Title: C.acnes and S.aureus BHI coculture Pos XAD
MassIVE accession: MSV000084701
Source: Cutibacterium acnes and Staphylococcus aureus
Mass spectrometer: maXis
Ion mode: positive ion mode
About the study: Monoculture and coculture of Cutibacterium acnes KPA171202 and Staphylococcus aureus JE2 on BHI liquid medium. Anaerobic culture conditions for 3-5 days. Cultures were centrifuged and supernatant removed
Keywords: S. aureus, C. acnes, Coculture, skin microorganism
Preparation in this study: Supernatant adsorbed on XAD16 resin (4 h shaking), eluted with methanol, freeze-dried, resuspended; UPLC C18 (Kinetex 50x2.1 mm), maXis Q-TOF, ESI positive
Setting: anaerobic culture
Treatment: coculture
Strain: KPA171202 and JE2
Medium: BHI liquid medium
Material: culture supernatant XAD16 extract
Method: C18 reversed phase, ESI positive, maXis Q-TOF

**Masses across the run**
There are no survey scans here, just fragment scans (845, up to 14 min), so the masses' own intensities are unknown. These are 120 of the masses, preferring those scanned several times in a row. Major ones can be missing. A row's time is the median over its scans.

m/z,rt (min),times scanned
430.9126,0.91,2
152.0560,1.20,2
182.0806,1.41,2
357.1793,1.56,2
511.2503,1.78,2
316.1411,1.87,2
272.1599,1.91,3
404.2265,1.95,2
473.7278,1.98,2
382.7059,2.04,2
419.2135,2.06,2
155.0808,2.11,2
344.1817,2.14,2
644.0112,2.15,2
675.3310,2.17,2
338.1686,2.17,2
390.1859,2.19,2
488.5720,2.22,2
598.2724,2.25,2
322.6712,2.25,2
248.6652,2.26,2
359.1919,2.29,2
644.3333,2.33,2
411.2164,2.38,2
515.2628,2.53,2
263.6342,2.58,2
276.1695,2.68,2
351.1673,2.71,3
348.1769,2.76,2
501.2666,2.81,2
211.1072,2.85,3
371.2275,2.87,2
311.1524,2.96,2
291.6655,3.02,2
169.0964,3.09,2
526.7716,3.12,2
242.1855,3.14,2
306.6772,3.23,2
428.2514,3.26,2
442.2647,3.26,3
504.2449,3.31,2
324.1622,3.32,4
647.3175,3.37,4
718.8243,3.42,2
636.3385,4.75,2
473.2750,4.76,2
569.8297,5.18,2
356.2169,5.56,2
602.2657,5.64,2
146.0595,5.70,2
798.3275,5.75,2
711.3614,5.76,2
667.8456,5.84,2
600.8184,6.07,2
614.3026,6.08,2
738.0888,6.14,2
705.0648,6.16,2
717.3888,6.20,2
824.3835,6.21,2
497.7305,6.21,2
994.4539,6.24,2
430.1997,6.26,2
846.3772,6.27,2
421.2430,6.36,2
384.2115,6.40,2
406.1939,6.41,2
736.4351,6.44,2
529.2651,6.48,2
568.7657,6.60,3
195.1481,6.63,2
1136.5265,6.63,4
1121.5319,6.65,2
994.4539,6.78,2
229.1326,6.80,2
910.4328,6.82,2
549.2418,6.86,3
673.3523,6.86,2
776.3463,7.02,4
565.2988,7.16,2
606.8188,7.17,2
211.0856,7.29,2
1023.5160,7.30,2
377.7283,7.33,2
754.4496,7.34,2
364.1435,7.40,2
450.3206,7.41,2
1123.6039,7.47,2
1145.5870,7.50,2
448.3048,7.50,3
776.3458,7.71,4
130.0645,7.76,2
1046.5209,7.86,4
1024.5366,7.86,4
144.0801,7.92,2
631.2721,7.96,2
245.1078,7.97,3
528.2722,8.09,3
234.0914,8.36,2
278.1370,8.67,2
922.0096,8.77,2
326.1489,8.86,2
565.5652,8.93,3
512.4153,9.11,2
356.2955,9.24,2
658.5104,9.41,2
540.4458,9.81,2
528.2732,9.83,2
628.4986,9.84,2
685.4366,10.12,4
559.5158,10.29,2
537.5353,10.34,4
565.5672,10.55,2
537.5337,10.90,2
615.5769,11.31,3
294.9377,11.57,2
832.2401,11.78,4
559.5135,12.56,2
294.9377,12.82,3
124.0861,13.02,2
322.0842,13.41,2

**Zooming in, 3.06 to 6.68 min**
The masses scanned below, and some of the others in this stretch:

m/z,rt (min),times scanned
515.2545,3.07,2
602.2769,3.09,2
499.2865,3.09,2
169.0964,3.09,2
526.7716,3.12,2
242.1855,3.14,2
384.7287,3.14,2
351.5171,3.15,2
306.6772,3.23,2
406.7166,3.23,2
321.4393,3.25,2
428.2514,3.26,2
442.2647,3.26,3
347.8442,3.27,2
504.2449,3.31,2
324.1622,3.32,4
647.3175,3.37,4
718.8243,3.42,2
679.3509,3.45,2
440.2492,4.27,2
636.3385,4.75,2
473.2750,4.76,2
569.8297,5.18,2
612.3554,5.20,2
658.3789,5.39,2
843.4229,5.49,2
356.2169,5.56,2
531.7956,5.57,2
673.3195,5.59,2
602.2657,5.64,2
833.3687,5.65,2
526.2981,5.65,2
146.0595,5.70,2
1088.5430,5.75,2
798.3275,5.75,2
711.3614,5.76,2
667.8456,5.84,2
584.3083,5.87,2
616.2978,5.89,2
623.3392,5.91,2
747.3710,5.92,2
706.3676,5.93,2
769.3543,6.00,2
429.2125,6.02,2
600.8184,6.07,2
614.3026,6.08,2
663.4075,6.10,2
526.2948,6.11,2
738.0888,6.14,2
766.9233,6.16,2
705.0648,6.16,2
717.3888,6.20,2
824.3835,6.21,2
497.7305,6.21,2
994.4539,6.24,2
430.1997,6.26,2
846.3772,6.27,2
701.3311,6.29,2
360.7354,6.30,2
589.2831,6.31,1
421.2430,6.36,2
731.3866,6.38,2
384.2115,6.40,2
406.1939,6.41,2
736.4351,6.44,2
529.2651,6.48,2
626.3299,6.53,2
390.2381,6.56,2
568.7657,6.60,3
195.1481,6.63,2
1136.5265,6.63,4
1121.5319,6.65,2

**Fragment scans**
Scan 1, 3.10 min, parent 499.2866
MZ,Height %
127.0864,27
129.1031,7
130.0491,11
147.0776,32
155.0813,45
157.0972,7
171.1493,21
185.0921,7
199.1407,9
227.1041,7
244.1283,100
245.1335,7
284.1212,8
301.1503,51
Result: Likely formula C22H38N6O7 ([M+H]+, ion C22H39N6O7+). Likely class: Polypeptides.
Chance of each structure for C22H38N6O7 [M+H]+: CC(C)C(N)C(=O)NC(C(=O)NCC(=O)N1CCCC1C(=O)NC(CCC(N)=O)C(=O)O)C(C)C (in silico) 0.17 | none of these 0.83
Peaks: 301.1503: C12H21N4O5+ (loss of C10H18N2O2) | 244.1283: C10H18N3O4+ | 185.0921: C8H13N2O3+ | 171.1493: C9H19N2O+ | 157.0972: C7H13N2O2+ | 155.0813: C7H11N2O2+ | 147.0776: C8H9N3+• | 130.0491: C5H8NO3+ | 127.0864: C6H11N2O+

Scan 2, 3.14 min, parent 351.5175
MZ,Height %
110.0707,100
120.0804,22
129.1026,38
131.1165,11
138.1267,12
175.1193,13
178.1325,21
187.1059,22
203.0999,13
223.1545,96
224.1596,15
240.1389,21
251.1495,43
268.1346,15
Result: By mass alone: 138.1267 C9H16N+, 129.1026 C6H13N2O+, 120.0804 C8H10N+. Often a marker: 120.0804 (phenylalanine immonium); isomers are possible. No confident formula. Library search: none.

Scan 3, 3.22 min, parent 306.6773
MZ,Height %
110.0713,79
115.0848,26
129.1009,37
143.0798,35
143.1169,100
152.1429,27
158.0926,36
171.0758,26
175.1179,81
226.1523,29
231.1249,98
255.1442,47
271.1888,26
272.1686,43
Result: No confident formula. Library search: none.

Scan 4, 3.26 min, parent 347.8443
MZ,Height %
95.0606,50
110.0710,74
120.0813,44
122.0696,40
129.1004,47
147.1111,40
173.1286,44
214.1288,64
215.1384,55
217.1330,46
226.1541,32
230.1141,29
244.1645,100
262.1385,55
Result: By mass alone: 147.1111 C6H15N2O2+, 120.0813 C8H10N+, 95.0606 C5H7N2+. Often a marker: 120.0813 (phenylalanine immonium); isomers are possible. No confident formula. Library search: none.

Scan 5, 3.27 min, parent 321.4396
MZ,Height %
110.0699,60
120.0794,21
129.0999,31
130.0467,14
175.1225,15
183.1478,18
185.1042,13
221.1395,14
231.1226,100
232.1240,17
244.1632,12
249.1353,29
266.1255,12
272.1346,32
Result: No confident formula. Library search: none.

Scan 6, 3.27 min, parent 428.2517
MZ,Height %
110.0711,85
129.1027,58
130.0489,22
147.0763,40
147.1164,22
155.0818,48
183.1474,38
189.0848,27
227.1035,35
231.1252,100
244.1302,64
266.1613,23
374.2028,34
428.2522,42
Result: By mass alone: 147.1164 C11H15+, 130.0489 C5H8NO3+, 129.1027 C6H13N2O+. No confident formula. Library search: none.

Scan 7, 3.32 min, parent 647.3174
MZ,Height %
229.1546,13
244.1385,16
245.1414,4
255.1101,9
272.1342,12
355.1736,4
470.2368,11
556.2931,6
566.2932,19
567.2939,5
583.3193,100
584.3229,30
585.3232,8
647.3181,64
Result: Best ion formula, uncertain: C26H47N8O9S+.

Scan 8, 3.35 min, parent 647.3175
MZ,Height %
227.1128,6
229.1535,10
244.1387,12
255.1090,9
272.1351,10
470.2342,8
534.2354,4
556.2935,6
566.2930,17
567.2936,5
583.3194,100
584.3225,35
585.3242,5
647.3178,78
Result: Best ion formula, uncertain: C26H47N8O9S+.

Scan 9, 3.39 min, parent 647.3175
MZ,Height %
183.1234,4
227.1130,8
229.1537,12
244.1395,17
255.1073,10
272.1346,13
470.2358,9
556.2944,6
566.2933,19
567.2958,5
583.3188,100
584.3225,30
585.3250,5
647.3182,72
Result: Best ion formula, uncertain: C26H47N8O9S+.
Peaks: 647.3182: precursor | 244.1395: C9H18N5O3+ | 229.1537: C11H21N2O3+ | 183.1234: C8H15N4O+

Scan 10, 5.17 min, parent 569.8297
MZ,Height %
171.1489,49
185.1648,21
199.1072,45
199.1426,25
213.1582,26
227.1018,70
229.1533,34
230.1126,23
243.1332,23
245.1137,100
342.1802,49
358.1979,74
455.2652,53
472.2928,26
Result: No confident formula. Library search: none.

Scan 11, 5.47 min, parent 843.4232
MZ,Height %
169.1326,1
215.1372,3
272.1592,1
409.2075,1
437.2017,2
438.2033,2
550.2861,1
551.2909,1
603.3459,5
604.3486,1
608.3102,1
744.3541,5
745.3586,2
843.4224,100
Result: Likely formula C38H60N8O12 ([M+Na]+, ion C38H60N8NaO12+). Another ion of the same compound would help confirm this.
Peaks: 843.4224: precursor | 169.1326: C9H17N2O+

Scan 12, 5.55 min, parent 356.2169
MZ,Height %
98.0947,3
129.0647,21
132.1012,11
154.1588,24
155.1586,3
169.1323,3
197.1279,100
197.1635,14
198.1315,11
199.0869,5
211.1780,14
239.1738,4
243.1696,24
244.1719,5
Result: Best ion formula, uncertain: C17H30N3O5+.
Peaks: 243.1696: C12H23N2O3+ (loss of C5H7NO2) | 211.1780: C12H23N2O+ (loss of C5H7NO4) | 197.1635: C11H21N2O+ (loss of C6H9NO4) | 197.1279: C10H17N2O2+ (loss of C7H13NO3) | 154.1588: C10H20N+ | 132.1012: C6H14NO2+ | 129.0647: C5H9N2O2+

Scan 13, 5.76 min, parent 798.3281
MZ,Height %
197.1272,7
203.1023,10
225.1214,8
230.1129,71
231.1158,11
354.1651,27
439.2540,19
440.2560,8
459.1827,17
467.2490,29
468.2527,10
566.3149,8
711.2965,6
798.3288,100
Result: Best ion formula, uncertain: C35H49N7NaO13+. Another ion of the same compound would help confirm this.
Peaks: 798.3288: precursor | 197.1272: C10H17N2O2+

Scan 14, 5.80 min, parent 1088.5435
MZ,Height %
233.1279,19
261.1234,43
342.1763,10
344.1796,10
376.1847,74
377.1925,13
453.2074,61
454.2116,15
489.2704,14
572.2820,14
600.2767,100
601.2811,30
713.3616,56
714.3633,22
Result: Best ion formula, uncertain: C53H74N11O14+.
Peaks: 261.1234: C14H17N2O3+ | 233.1279: C13H17N2O2+

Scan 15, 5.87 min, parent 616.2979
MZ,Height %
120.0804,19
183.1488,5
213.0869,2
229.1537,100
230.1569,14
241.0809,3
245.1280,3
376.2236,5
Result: Likely formula C30H41N5O9 ([M+H]+, ion C30H42N5O9+).
Chance of each structure for C30H41N5O9 [M+H]+: CCC(C)C(NC(=O)C1CCCN1C(=O)C(Cc1ccccc1)NC(=O)C(CCC(=O)O)NC(=O)C1CCC(=O)N1)C(=O)O (in silico) 0.07 | CC(C)CC(NC(=O)C1CCCN1C(=O)C(Cc1ccccc1)NC(=O)C(CCC(=O)O)NC(=O)C1CCC(=O)N1)C(=O)O (in silico) 0.04 | none of these 0.89
Peaks: 229.1537: C11H21N2O3+ | 183.1488: C10H19N2O+ | 120.0804: C8H10N+

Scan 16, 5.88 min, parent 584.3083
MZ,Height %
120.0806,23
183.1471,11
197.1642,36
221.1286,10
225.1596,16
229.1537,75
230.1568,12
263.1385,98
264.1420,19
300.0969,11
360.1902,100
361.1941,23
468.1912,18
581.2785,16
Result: Best ion formula, uncertain: C30H42N5O7+.
Peaks: 360.1902: C19H26N3O4+ | 300.0969: C15H14N3O4+ | 263.1385: C14H19N2O3+ | 229.1537: C11H21N2O3+ | 225.1596: C12H21N2O2+ | 221.1286: C12H17N2O2+ | 197.1642: C11H21N2O+ | 120.0806: C8H10N+

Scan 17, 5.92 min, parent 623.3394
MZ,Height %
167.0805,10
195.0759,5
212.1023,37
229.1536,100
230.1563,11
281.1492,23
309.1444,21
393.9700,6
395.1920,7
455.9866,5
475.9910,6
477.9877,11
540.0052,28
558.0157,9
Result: Best ion formula, uncertain: C29H47N6O9+.
Peaks: 395.1920: C18H27N4O6+ | 229.1536: C11H21N2O3+ | 212.1023: C9H14N3O3+ | 195.0759: C9H11N2O3+ | 167.0805: C8H11N2O2+

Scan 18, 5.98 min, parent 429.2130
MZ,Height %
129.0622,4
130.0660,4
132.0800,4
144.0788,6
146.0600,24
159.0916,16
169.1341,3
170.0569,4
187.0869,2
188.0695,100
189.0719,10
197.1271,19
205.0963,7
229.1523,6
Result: Likely formula C22H28N4O5 ([M+H]+, ion C22H29N4O5+).
Peaks: 229.1523: C11H21N2O3+ | 205.0963: C11H13N2O2+ | 197.1271: C10H17N2O2+ | 188.0695: C11H10NO2+ | 159.0916: C10H11N2+ | 146.0600: C9H8NO+

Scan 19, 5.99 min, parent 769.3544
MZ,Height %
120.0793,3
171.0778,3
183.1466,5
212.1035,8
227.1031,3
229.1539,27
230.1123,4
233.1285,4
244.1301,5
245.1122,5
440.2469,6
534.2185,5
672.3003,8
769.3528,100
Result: Best ion formula, uncertain: C39H50N6NaO9+. Another ion of the same compound would help confirm this.
Peaks: 769.3528: precursor | 244.1301: C13H19NNaO2+ | 230.1123: C9H16N3O4+ | 183.1466: C8H20N2NaO+ | 171.0778: C10H12NaO+ | 120.0793: C8H10N+

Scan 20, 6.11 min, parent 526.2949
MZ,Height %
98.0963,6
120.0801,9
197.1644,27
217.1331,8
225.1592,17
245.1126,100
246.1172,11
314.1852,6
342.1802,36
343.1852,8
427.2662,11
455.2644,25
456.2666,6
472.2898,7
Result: By mass alone: 120.0801 C8H10N+, 98.0963 C6H12N+. No confident formula. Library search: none.

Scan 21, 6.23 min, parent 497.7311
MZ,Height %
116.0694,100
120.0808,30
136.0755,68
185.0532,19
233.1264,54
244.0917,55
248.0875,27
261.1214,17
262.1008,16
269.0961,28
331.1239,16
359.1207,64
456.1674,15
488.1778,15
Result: By mass alone: 136.0755 C8H10NO+, 120.0808 C8H10N+, 116.0694 C5H10NO2+. Often a marker: 136.0755 (tyrosine immonium), 120.0808 (phenylalanine immonium); isomers are possible. No confident formula. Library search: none.

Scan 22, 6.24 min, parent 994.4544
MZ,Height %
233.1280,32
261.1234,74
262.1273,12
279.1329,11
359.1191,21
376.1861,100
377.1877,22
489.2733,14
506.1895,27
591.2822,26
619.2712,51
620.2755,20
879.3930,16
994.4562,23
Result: Best ion formula, uncertain: C47H64N9O15+.
Peaks: 994.4562: precursor | 233.1280: C13H17N2O2+

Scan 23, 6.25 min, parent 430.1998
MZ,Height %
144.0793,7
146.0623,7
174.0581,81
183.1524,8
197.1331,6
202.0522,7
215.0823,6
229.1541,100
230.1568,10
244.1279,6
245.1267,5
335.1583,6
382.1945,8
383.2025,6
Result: Best ion formula, uncertain: C19H32N3O6S+. Likely class: Carboxylic acids and derivatives.
Peaks: 382.1945: C18H28N3O6+ (loss of CH4S) | 335.1583: C17H23N2O5+ | 245.1267: C14H17N2O2+ | 244.1279: C10H18N3O4+ (loss of C9H14O2S) | 229.1541: C11H21N2O3+ | 215.0823: C9H15N2O2S+ | 202.0522: C8H12NO3S+ | 174.0581: C7H12NO2S+ | 146.0623: C6H12NOS+ | 144.0793: C10H10N+

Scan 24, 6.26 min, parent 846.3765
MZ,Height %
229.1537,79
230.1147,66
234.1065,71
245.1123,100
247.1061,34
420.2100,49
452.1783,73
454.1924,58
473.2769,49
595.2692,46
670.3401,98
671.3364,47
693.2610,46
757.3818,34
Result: Neutral losses: C6H8O6 to 670.3401. No confident formula. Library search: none.

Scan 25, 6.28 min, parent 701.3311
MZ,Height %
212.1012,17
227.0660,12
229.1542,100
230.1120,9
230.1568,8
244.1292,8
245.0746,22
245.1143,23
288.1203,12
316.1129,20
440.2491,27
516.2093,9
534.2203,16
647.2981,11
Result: Neutral losses: 3 H2O to 647.2981. Candidate ion formulas, none certain: C40H44F3N4O4+ 0.49. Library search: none.

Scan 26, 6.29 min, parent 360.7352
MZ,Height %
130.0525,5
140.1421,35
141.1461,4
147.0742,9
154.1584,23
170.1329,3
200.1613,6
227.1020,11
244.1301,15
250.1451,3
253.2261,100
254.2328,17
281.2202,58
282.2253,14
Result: By mass alone: 154.1584 C10H20N+, 140.1421 C9H18N+. No confident formula. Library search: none.

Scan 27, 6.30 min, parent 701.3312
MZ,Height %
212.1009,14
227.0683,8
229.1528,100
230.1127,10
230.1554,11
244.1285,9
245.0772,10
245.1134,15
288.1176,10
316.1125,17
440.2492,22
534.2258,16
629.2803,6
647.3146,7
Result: Candidate ion formulas, none certain: C40H44F3N4O4+ 0.48. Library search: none.

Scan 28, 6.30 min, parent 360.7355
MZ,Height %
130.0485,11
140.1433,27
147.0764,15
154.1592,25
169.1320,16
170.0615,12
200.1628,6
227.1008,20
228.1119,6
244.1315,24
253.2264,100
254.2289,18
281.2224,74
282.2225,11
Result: By mass alone: 154.1592 C10H20N+, 140.1433 C9H18N+. No confident formula. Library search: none.

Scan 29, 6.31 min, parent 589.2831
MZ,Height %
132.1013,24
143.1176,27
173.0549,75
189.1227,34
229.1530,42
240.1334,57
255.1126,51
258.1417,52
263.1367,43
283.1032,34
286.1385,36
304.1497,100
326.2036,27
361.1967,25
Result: No confident formula. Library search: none.

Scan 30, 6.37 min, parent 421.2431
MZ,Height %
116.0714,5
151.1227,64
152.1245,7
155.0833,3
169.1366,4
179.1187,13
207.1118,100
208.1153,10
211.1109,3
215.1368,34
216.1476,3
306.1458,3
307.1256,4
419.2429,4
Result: Likely formula C21H32N4O5 ([M+H]+, ion C21H33N4O5+).
Peaks: 215.1368: C10H19N2O3+ | 207.1118: C11H15N2O2+ | 151.1227: C9H15N2+

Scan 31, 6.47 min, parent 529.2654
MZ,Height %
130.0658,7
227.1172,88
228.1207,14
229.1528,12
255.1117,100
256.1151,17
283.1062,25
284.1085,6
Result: Best ion formula, uncertain: C27H37N4O7+. Another ion of the same compound would help confirm this.
Peaks: 283.1062: C16H15N2O3+ | 255.1117: C15H15N2O2+ | 229.1528: C11H21N2O3+ | 227.1172: C14H15N2O+

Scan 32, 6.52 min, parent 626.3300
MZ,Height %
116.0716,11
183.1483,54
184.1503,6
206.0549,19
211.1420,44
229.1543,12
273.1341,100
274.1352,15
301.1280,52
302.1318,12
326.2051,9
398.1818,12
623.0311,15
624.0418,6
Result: Likely formula C31H43N7O7 ([M+H]+, ion C31H44N7O7+).
Peaks: 398.1818: C20H24N5O4+ | 273.1341: C14H17N4O2+ | 229.1543: C11H21N2O3+ | 206.0549: C9H8N3O3+ | 183.1483: C10H19N2O+

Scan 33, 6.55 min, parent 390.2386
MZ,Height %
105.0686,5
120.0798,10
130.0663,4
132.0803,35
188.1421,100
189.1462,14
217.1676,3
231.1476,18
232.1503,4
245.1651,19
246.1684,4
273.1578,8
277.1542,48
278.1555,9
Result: Best ion formula, uncertain: C21H32N3O4+.
Peaks: 277.1542: C15H21N2O3+ (loss of C6H11NO) | 273.1578: C16H21N2O2+ (loss of C5H11NO2) | 245.1651: C15H21N2O+ (loss of C6H11NO3) | 231.1476: C14H19N2O+ (loss of C7H13NO3) | 188.1421: C13H18N+ | 132.0803: C9H10N+ | 120.0798: C8H10N+ | 105.0686: C8H9+

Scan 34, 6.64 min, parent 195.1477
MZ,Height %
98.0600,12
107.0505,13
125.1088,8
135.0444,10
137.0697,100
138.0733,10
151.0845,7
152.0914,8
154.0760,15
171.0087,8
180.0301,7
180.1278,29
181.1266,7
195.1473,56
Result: Composition C11H19N2O+; not identified further. A better scan would help confirm this.
Peaks: 195.1473: precursor | 137.0697: C7H9N2O+ (loss of C4H10) | 98.0600: C5H8NO+ (loss of C6H11N)

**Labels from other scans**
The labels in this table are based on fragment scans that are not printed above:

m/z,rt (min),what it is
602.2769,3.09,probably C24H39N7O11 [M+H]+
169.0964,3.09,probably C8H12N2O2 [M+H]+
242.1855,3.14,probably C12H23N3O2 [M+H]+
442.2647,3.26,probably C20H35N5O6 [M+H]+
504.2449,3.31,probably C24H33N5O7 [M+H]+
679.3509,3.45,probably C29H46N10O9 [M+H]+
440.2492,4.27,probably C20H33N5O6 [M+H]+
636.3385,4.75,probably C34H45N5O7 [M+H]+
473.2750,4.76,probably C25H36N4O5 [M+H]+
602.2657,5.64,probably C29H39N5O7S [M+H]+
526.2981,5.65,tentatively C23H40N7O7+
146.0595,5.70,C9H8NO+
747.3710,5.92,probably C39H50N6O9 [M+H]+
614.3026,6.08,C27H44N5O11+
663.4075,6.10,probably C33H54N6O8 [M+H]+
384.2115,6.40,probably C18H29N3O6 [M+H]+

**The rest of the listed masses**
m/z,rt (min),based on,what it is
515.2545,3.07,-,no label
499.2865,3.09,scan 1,probably C22H38N6O7 [M+H]+
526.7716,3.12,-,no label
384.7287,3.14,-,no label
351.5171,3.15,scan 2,no label
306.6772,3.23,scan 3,no label
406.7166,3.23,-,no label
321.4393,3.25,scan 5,no label
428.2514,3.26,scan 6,no label
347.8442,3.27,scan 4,no label
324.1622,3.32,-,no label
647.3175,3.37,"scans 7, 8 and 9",tentatively C26H47N8O9S+
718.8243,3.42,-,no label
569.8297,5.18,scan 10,no label
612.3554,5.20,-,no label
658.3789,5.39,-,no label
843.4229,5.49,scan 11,probably C38H60N8O12 [M+Na]+
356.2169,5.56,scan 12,tentatively C17H30N3O5+
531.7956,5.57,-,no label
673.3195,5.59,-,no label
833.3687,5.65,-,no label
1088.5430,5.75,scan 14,tentatively C53H74N11O14+
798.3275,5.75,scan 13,tentatively C35H49N7NaO13+
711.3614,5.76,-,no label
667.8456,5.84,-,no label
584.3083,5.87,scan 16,tentatively C30H42N5O7+
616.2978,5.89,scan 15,probably C30H41N5O9 [M+H]+
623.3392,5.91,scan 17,tentatively C29H47N6O9+
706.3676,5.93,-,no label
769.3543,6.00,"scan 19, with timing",probably [M+Na]+ of the molecule that gives 747.3710 (C39H50N6O9)
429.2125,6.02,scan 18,probably C22H28N4O5 [M+H]+
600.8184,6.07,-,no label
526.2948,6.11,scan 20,no label
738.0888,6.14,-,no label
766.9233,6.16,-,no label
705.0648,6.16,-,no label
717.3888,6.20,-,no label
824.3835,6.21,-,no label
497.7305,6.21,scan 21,no label
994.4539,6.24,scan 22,tentatively C47H64N9O15+
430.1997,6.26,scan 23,tentatively C19H32N3O6S+
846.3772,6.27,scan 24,no label
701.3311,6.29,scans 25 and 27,no label
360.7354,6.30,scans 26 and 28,no label
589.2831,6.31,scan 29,no label
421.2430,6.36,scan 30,probably C21H32N4O5 [M+H]+
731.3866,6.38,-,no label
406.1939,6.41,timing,probably [M+Na]+ of the molecule that gives 384.2115 (C18H29N3O6)
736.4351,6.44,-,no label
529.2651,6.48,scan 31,tentatively C27H37N4O7+
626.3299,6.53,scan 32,probably C31H43N7O7 [M+H]+
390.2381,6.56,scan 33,tentatively C21H32N3O4+
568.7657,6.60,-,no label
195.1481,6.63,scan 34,probably C11H19N2O+
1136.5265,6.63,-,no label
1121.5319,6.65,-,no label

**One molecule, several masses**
- At 5.92 min, 2 masses probably come from one molecule, C39H50N6O9: 747.3710 [M+H]+ and 769.3543 [M+Na]+.
- At 6.40 min, 2 masses probably come from one molecule, C18H29N3O6: 384.2115 [M+H]+ and 406.1939 [M+Na]+.